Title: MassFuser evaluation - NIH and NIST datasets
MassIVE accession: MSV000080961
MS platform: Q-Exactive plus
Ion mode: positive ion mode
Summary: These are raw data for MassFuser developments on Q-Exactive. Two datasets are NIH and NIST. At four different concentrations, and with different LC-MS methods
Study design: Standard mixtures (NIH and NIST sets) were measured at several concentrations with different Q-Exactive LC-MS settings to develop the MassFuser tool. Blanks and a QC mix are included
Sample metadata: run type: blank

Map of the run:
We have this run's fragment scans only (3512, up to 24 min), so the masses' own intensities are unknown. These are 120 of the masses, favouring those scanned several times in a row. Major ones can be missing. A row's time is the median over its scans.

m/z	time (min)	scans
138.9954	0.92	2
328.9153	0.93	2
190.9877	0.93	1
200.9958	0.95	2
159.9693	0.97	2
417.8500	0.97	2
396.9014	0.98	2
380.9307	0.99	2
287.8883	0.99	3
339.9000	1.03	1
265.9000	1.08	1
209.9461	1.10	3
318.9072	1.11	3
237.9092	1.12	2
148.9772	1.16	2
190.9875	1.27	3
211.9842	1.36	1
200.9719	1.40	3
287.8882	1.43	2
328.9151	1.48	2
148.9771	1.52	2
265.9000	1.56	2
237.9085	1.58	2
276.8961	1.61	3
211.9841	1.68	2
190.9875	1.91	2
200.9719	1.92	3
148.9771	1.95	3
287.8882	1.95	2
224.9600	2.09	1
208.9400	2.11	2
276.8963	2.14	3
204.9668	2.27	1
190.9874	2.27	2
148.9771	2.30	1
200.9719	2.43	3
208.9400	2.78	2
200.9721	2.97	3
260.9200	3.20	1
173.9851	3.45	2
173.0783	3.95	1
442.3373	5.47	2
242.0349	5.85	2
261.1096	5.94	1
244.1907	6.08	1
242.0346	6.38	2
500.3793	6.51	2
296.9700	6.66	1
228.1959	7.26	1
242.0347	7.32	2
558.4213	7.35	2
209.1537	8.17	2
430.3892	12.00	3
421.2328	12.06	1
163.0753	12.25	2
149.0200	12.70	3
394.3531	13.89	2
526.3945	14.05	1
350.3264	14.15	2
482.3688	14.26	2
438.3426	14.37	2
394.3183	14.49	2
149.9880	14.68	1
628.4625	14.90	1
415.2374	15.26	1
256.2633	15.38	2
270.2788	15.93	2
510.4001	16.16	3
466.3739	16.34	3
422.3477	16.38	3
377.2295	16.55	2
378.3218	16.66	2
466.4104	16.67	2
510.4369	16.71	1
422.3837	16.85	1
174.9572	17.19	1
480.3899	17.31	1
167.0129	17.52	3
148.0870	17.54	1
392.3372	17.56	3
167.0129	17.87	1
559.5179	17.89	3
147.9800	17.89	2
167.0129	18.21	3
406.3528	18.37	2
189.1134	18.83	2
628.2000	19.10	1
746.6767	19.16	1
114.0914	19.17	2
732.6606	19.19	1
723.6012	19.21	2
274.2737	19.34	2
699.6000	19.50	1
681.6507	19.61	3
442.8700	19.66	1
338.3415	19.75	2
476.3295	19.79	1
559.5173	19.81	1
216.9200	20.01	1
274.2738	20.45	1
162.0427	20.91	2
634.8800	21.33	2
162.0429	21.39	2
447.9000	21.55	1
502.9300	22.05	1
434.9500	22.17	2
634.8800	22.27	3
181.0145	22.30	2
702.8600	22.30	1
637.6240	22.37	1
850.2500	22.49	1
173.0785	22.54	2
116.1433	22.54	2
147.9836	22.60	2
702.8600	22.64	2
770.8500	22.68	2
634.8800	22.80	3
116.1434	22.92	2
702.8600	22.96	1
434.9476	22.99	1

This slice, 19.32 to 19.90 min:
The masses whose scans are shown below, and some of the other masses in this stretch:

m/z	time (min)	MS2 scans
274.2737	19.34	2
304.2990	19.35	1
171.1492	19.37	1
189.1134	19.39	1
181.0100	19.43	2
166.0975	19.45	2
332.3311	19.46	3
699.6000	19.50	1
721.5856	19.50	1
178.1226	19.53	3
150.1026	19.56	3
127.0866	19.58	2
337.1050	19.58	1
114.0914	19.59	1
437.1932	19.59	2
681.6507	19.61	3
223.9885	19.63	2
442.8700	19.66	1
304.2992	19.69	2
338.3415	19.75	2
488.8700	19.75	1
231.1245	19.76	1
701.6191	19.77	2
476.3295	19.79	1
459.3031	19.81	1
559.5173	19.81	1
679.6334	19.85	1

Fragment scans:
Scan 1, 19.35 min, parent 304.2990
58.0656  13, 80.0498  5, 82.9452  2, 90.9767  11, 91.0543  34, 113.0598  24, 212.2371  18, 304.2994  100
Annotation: [M]+ of C21H38N: Benzododecinium, CCCCCCCCCCCC[N+](C)(C)Cc1ccccc1, or an isomer much like it. Class: Benzene and substituted derivatives.
Peaks:
- 58.0656 = C3H8N+
- 80.0498 = C5H6N+
- 91.0543 = C7H7+
- 212.2371 = C14H30N+ (loss of C7H8)
- 304.2994 = C21H38N+ (precursor)

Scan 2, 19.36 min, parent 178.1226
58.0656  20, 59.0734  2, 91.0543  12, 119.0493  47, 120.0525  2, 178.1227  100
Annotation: The ion is C11H16NO+. Class: Benzene and substituted derivatives.
Ranked candidates for C11H16NO [M]+:
- (3-formylphenyl)methyl-trimethylazanium, C[N+](C)(C)Cc1cccc(C=O)c1: 34%
- (2-formylphenyl)methyl-trimethylazanium, C[N+](C)(C)Cc1ccccc1C=O: 27%
- trimethyl(phenacyl)azanium, C[N+](C)(C)CC(=O)c1ccccc1: 16%
- (4-formylphenyl)methyl-trimethylazanium, C[N+](C)(C)Cc1ccc(C=O)cc1: 4%
- other: 19%
Peaks:
- 58.0656 = C3H8N+
- 91.0543 = C7H7+ (loss of C4H9NO)
- 119.0493 = C8H7O+ (loss of C3H9N)
- 178.1227 = C11H16NO+ (precursor)

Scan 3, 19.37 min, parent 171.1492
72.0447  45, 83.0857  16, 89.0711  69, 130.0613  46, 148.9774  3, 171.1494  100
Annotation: [M+H]+ of C9H18N2O; best candidate, uncertain: 3-Cyclohexyl-1,1-dimethylurea, CN(C)C(=O)NC1CCCCC1.
Ranked candidates for C9H18N2O [M+H]+:
- 3-Cyclohexyl-1,1-dimethylurea, CN(C)C(=O)NC1CCCCC1: 55%
- other: 45%
Peaks:
- 72.0447 = C3H6NO+ (loss of C6H13N)
- 83.0857 = C6H11+ (loss of C3H8N2O)
- 89.0711 = C3H9N2O+ (loss of C6H10)
- 171.1494 = C9H19N2O+ (precursor)

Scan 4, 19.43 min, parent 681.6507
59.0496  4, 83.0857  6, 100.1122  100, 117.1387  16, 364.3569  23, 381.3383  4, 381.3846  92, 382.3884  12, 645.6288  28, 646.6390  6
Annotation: Ion C42H85N2O4+, likely [M+H]+ of C42H84N2O4; structure open. Class: Fatty Acyls.
Ranked candidates for C42H84N2O4 [M+H]+:
- CCCCCCC(O)CCCCCCCCCCC(=O)NCCCCCCNC(=O)CCCCCCCCCCC(O)CCCCCC: 57%
- other: 43%
Peaks:
- 59.0496 = C3H7O+
- 83.0857 = C6H11+
- 100.1122 = C6H14N+
- 117.1387 = C6H17N2+
- 364.3569 = C24H46NO+
- 381.3383 = C24H45O3+
- 381.3846 = C24H49N2O+
- 645.6288 = C42H81N2O2+ (loss of 2 H2O)

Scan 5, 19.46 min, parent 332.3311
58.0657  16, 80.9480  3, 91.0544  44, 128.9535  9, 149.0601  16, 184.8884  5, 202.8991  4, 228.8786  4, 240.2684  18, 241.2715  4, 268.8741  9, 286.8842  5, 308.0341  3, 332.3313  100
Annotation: Likely Benzyl-dimethyl-tetradecylammonium, CCCCCCCCCCCCCC[N+](C)(C)Cc1ccccc1 or a close isomer (C23H42N, [M]+). Class: Benzene and substituted derivatives. A better scan would help confirm this.
Peaks:
- 58.0657 = C3H8N+
- 91.0544 = C7H7+
- 240.2684 = C16H34N+ (loss of C7H8)
- 332.3313 = C23H42N+ (precursor)

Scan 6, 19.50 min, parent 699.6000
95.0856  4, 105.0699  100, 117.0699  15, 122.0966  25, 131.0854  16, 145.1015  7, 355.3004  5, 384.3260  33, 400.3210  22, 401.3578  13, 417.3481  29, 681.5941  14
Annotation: Unknown.

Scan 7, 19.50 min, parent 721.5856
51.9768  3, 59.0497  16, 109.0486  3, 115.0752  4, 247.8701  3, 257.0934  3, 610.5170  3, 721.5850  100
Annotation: Ranked ion formulas (unconfirmed): C39H82N2O7P+ 0.08.

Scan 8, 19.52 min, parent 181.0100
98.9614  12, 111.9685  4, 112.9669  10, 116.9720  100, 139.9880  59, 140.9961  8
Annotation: Reads as inorganic or metal-containing ion. A better scan would help confirm this.

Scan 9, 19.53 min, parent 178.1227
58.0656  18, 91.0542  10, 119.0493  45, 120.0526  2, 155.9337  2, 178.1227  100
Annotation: The ion is C11H16NO+. Class: Benzene and substituted derivatives.
Ranked candidates for C11H16NO [M]+:
- (3-formylphenyl)methyl-trimethylazanium, C[N+](C)(C)Cc1cccc(C=O)c1: 34%
- (2-formylphenyl)methyl-trimethylazanium, C[N+](C)(C)Cc1ccccc1C=O: 27%
- trimethyl(phenacyl)azanium, C[N+](C)(C)CC(=O)c1ccccc1: 16%
- (4-formylphenyl)methyl-trimethylazanium, C[N+](C)(C)Cc1ccc(C=O)cc1: 4%
- other: 19%
Peaks:
- 58.0656 = C3H8N+
- 91.0542 = C7H7+ (loss of C4H9NO)
- 119.0493 = C8H7O+ (loss of C3H9N)
- 178.1227 = C11H16NO+ (precursor)

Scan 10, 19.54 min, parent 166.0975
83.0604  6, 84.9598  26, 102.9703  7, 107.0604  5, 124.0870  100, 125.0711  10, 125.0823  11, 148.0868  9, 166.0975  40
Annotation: Ion C8H12N3O+, likely [M+H]+ of C8H11N3O; structure open.
Ranked candidates for C8H11N3O [M+H]+:
- N-(2,4-diaminophenyl)acetamide, CC(=O)Nc1ccc(N)cc1N: 8%
- CC(=O)Nc1cnc(C)nc1C (in silico): 5%
- N-(2,5-dimethylpyrimidin-4-yl)acetamide, CC(=O)Nc1nc(C)ncc1C (in silico): 3%
- other: 84%
Peaks:
- 83.0604 = C4H7N2+ (loss of C4H5NO)
- 107.0604 = C6H7N2+ (loss of C2H5NO)
- 124.0870 = C6H10N3+ (loss of C2H2O)
- 125.0711 = C6H9N2O+ (loss of C2H3N)
- 148.0868 = C8H10N3+ (loss of H2O)
- 166.0975 = C8H12N3O+ (precursor)

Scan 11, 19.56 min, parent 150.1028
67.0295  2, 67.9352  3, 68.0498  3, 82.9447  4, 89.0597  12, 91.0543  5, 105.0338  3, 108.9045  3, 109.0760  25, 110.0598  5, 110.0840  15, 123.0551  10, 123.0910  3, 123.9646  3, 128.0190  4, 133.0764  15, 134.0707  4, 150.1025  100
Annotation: The ion is C8H12N3+.
Peaks:
- 67.0295 = C3H3N2+ (loss of C5H9N)
- 68.0498 = C4H6N+ (loss of C4H6N2)
- 91.0543 = C7H7+ (loss of CH5N3)
- 109.0760 = C6H9N2+ (loss of C2H3N)
- 123.0910 = C7H11N2+ (loss of HCN)
- 133.0764 = C8H9N2+ (loss of NH3)
- 134.0707 = C7H8N3+ (loss of CH4)
- 150.1025 = C8H12N3+ (precursor)

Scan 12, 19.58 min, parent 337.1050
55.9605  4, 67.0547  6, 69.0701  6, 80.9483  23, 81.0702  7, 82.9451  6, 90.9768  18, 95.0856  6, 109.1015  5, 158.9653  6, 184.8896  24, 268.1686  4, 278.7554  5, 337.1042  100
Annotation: Best ion formula, uncertain: C18H18NaO5+. The call may need more than this one scan.

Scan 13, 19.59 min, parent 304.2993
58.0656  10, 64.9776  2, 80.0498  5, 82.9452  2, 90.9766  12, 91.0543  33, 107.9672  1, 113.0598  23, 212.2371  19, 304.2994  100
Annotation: [M]+ of C21H38N: Benzododecinium, CCCCCCCCCCCC[N+](C)(C)Cc1ccccc1, or an isomer much like it. Class: Benzene and substituted derivatives.
Peaks:
- 58.0656 = C3H8N+
- 80.0498 = C5H6N+
- 91.0543 = C7H7+
- 212.2371 = C14H30N+ (loss of C7H8)
- 304.2994 = C21H38N+ (precursor)

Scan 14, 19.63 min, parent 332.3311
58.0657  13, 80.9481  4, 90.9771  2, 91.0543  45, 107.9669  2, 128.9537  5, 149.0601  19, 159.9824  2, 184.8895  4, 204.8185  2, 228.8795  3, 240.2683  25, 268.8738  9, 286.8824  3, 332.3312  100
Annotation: [M]+ of C23H42N: Benzyl-dimethyl-tetradecylammonium, CCCCCCCCCCCCCC[N+](C)(C)Cc1ccccc1, or an isomer much like it. Class: Benzene and substituted derivatives.
Peaks:
- 58.0657 = C3H8N+
- 91.0543 = C7H7+
- 240.2683 = C16H34N+ (loss of C7H8)
- 332.3312 = C23H42N+ (precursor)

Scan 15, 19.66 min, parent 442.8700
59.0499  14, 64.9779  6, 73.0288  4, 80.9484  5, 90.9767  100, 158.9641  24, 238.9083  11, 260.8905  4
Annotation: Reads as inorganic or metal-containing ion.

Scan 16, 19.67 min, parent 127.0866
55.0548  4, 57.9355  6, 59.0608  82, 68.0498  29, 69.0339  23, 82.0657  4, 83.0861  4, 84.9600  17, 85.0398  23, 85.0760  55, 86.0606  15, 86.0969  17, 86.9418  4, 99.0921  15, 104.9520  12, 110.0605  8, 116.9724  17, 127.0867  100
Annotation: Ion C6H11N2O+, likely [M+H]+ of C6H10N2O; structure open.
Ranked candidates for C6H10N2O [M+H]+:
- 2,4-dimethyl-4,5-dihydro-1H-pyrimidin-6-one, CC1=NC(C)CC(=O)N1: 45%
- 2-methyl-1,4,5,6-tetrahydro-1,3-diazepin-7-one, CC1=NCCCC(=O)N1: 6%
- other: 49%
Peaks:
- 55.0548 = C4H7+ (loss of C2H4N2O)
- 59.0608 = C2H7N2+ (loss of C4H4O)
- 68.0498 = C4H6N+ (loss of C2H5NO)
- 69.0339 = C4H5O+ (loss of C2H6N2)
- 82.0657 = C5H8N+ (loss of CH3NO)
- 85.0398 = C3H5N2O+ (loss of C3H6)
- 85.0760 = C4H9N2+ (loss of C2H2O)
- 86.0606 = C4H8NO+ (loss of C2H3N)
- 99.0921 = C5H11N2+ (loss of CO)
- 110.0605 = C6H8NO+ (loss of NH3)
- 127.0867 = C6H11N2O+ (precursor)

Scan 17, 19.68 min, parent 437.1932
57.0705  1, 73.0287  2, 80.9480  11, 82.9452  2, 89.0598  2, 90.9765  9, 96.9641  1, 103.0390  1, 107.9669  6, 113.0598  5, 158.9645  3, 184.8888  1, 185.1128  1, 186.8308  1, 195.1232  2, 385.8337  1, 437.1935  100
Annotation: Not annotated.

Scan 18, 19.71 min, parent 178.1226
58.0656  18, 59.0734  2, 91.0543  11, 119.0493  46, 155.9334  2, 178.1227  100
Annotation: The ion is C11H16NO+. Class: Benzene and substituted derivatives.
Ranked candidates for C11H16NO [M]+:
- (3-formylphenyl)methyl-trimethylazanium, C[N+](C)(C)Cc1cccc(C=O)c1: 34%
- (2-formylphenyl)methyl-trimethylazanium, C[N+](C)(C)Cc1ccccc1C=O: 27%
- trimethyl(phenacyl)azanium, C[N+](C)(C)CC(=O)c1ccccc1: 16%
- (4-formylphenyl)methyl-trimethylazanium, C[N+](C)(C)Cc1ccc(C=O)cc1: 4%
- other: 19%
Peaks:
- 58.0656 = C3H8N+
- 91.0543 = C7H7+ (loss of C4H9NO)
- 119.0493 = C8H7O+ (loss of C3H9N)
- 178.1227 = C11H16NO+ (precursor)

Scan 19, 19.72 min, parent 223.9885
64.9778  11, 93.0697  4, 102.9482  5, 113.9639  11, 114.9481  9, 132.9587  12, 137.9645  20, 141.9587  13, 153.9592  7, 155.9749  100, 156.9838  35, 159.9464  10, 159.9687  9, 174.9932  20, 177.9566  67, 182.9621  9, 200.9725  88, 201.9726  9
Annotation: Reads as inorganic or metal-containing ion.

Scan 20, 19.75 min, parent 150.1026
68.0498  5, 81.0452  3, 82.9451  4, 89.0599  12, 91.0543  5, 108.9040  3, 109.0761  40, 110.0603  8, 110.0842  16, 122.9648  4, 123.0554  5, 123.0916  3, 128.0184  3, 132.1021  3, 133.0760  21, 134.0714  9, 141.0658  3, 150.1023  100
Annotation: The ion is C8H12N3+.
Peaks:
- 68.0498 = C4H6N+ (loss of C4H6N2)
- 81.0452 = C4H5N2+ (loss of C4H7N)
- 91.0543 = C7H7+ (loss of CH5N3)
- 109.0761 = C6H9N2+ (loss of C2H3N)
- 123.0916 = C7H11N2+ (loss of HCN)
- 133.0760 = C8H9N2+ (loss of NH3)
- 134.0714 = C7H8N3+ (loss of CH4)
- 150.1023 = C8H12N3+ (precursor)

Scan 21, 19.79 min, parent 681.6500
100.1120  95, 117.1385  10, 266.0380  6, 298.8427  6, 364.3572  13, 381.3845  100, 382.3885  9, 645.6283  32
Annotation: Ion C42H85N2O4+, likely [M+H]+ of C42H84N2O4; structure open. Class: Fatty Acyls.
Ranked candidates for C42H84N2O4 [M+H]+:
- CCCCCCC(O)CCCCCCCCCCC(=O)NCCCCCCNC(=O)CCCCCCCCCCC(O)CCCCCC: 57%
- other: 43%
Peaks:
- 100.1120 = C6H14N+
- 117.1385 = C6H17N2+
- 364.3572 = C24H46NO+
- 381.3845 = C24H49N2O+
- 645.6283 = C42H81N2O2+ (loss of 2 H2O)

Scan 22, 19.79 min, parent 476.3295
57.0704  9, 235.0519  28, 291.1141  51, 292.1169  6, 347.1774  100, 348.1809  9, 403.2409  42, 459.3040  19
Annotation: [M+NH4]+ of C28H43O3P; best candidate, uncertain: bis(2,4-ditert-butylphenyl) hydrogen phosphite, CC(C)(C)c1ccc(OP(O)Oc2ccc(C(C)(C)C)cc2C(C)(C)C)c(C(C)(C)C)c1. Class: Benzene and substituted derivatives.
Ranked candidates for C28H43O3P [M+NH4]+:
- bis(2,4-ditert-butylphenyl) hydrogen phosphite, CC(C)(C)c1ccc(OP(O)Oc2ccc(C(C)(C)C)cc2C(C)(C)C)c(C(C)(C)C)c1: 59%
- other: 41%
Peaks:
- 57.0704 = C4H9+
- 235.0519 = C12H12O3P+
- 291.1141 = C16H20O3P+
- 347.1774 = C20H28O3P+
- 403.2409 = C24H36O3P+ (loss of C4H11N)
- 459.3040 = C28H44O3P+ (loss of NH3)

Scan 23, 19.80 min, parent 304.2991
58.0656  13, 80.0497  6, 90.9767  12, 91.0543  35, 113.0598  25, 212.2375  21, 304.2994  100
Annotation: [M]+ of C21H38N: Benzododecinium, CCCCCCCCCCCC[N+](C)(C)Cc1ccccc1, or an isomer much like it. Class: Benzene and substituted derivatives.
Peaks:
- 58.0656 = C3H8N+
- 80.0497 = C5H6N+
- 91.0543 = C7H7+
- 212.2375 = C14H30N+ (loss of C7H8)
- 304.2994 = C21H38N+ (precursor)

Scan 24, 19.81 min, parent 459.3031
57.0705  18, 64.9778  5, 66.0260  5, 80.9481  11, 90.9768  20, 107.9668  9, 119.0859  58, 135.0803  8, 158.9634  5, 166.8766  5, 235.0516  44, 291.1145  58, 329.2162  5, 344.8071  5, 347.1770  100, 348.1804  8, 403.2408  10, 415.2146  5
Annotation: Elutes with scan 22, and the two masses fit one molecule, C28H43O3P, as [M+NH4]+ there and [M+H]+ here. So this ion is probably C28H44O3P+.
Ranked candidates for C28H43O3P [M+H]+:
- bis(2,4-ditert-butylphenyl) hydrogen phosphite, CC(C)(C)c1ccc(OP(O)Oc2ccc(C(C)(C)C)cc2C(C)(C)C)c(C(C)(C)C)c1: 28%
- CC(C)(C)c1cc(-c2cc(C(C)(C)C)cc(C(C)(C)C)c2OPO)c(O)c(C(C)(C)C)c1: 5%
- bis(2,6-ditert-butylphenyl) hydrogen phosphite, CC(C)(C)c1cccc(C(C)(C)C)c1OP(O)Oc1c(C(C)(C)C)cccc1C(C)(C)C: 5%
- bis(3,5-ditert-butylphenyl) hydrogen phosphite, CC(C)(C)c1cc(OP(O)Oc2cc(C(C)(C)C)cc(C(C)(C)C)c2)cc(C(C)(C)C)c1: 4%
- bis(3,4-ditert-butylphenyl) hydrogen phosphite, CC(C)(C)c1ccc(OP(O)Oc2ccc(C(C)(C)C)c(C(C)(C)C)c2)cc1C(C)(C)C: 4%
- other: 54%
Peaks:
- 57.0705 = C4H9+
- 119.0859 = C9H11+
- 235.0516 = C12H12O3P+
- 291.1145 = C16H20O3P+
- 347.1770 = C20H28O3P+
- 403.2408 = C24H36O3P+ (loss of C4H8)

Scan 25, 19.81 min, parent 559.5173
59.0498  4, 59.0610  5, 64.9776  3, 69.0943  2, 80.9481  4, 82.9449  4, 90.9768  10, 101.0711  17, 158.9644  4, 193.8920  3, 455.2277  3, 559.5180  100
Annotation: The ion is C34H68N2NaO2+. Another ion of the same compound would help confirm this.

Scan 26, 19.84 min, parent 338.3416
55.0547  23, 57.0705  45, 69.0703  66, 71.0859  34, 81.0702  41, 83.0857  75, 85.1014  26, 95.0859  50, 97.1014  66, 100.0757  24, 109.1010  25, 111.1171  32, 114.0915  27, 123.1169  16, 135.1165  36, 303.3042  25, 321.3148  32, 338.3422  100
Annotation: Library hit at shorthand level: FA 22:1 amide | C22H43NO | [M+H]+. (fatty acid amide).
Peaks:
- 55.0547 = C4H7+
- 57.0705 = C4H9+
- 69.0703 = C5H9+
- 71.0859 = C5H11+
- 81.0702 = C6H9+
- 83.0857 = C6H11+
- 85.1014 = C6H13+
- 95.0859 = C7H11+
- 97.1014 = C7H13+
- 100.0757 = C5H10NO+
- 109.1010 = C8H13+
- 111.1171 = C8H15+
- 114.0915 = C6H12NO+
- 123.1169 = C9H15+
- 135.1165 = C10H15+
- 303.3042 = C22H39+ (loss of H2O + NH3)
- 321.3148 = C22H41O+ (loss of NH3)
- 338.3422 = C22H44NO+ (precursor)

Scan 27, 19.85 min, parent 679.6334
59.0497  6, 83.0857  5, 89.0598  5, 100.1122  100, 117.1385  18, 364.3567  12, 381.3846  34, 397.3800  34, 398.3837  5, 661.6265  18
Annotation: Ion C42H83N2O4+, likely [M+H]+ of C42H82N2O4; structure open.
Peaks:
- 59.0497 = C3H7O+
- 83.0857 = C6H11+
- 100.1122 = C6H14N+
- 117.1385 = C6H17N2+
- 364.3567 = C24H46NO+
- 381.3846 = C24H49N2O+
- 397.3800 = C24H49N2O2+
- 661.6265 = C42H81N2O3+ (loss of H2O)

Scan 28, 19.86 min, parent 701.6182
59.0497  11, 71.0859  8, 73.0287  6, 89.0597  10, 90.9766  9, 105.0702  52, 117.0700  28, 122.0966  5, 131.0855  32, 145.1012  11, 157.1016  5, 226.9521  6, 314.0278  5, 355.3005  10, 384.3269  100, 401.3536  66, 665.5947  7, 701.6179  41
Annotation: Ion C42H82N2NaO4+, likely [M+Na]+ of C42H82N2O4; structure open. Another ion of the same compound would help confirm this.
Peaks:
- 59.0497 = C3H7O+
- 71.0859 = C5H11+
- 73.0287 = C3H5O2+
- 105.0702 = C8H9+
- 117.0700 = C9H9+
- 122.0966 = C8H12N+
- 131.0855 = C10H11+
- 145.1012 = C11H13+
- 157.1016 = C12H13+
- 355.3005 = C25H39O+
- 401.3536 = C24H46N2NaO+
- 701.6179 = C42H82N2NaO4+ (precursor)

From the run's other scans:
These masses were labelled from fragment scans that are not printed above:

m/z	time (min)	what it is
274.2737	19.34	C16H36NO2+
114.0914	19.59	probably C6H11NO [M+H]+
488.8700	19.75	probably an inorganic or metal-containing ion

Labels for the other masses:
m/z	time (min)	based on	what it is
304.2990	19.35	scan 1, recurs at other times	Benzododecinium or an isomer, C21H38N [M]+, usually a lab contaminant (perhaps background, or a peak's tail)
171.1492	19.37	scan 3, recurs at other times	tentatively 3-Cyclohexyl-1,1-dimethylurea, C9H18N2O [M+H]+ (perhaps background, or a peak's tail)
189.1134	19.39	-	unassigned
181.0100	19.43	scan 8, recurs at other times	probably an inorganic or metal-containing ion (perhaps background, or a peak's tail)
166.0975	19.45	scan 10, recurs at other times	probably C8H11N3O [M+H]+ (perhaps background, or a peak's tail)
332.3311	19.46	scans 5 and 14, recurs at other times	likely Benzyl-dimethyl-tetradecylammonium or an isomer, C23H42N [M]+, usually a lab contaminant (perhaps background, or a peak's tail)
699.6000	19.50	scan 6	unassigned
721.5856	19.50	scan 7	unassigned
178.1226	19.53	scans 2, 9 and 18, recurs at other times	C11H16NO+ (perhaps background, or a peak's tail)
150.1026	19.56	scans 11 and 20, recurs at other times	C8H12N3+ (perhaps background, or a peak's tail)
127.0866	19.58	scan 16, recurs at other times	probably C6H10N2O [M+H]+ (perhaps background, or a peak's tail)
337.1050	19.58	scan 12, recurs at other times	tentatively C18H18NaO5+ (perhaps background, or a peak's tail)
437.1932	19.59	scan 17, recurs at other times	unassigned (perhaps background, or a peak's tail)
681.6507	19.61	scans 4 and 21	probably C42H84N2O4 [M+H]+
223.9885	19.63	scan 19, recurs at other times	probably an inorganic or metal-containing ion (perhaps background, or a peak's tail)
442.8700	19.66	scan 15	probably an inorganic or metal-containing ion
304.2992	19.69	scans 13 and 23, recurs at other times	Benzododecinium or an isomer, C21H38N [M]+, usually a lab contaminant (perhaps background, or a peak's tail)
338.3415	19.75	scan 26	putatively FA 22:1 amide, C22H43NO [M+H]+, usually a lab contaminant
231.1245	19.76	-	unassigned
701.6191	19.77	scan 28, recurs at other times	probably C42H82N2O4 [M+Na]+ (perhaps background, or a peak's tail)
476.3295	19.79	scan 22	tentatively bis(2,4-ditert-butylphenyl) hydrogen phosphite, C28H43O3P [M+NH4]+, usually a lab contaminant
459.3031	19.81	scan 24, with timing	probably [M+H]+ of the molecule that gives 476.3295 (C28H43O3P), usually a lab contaminant
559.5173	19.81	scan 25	probably C34H68N2NaO2+
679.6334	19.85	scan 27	probably C42H82N2O4 [M+H]+

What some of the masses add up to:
- At 19.79 min, 2 masses probably come from one molecule, tentatively bis(2,4-ditert-butylphenyl) hydrogen phosphite (C28H43O3P), usually a lab contaminant: 476.3295 [M+NH4]+ and 459.3031 [M+H]+.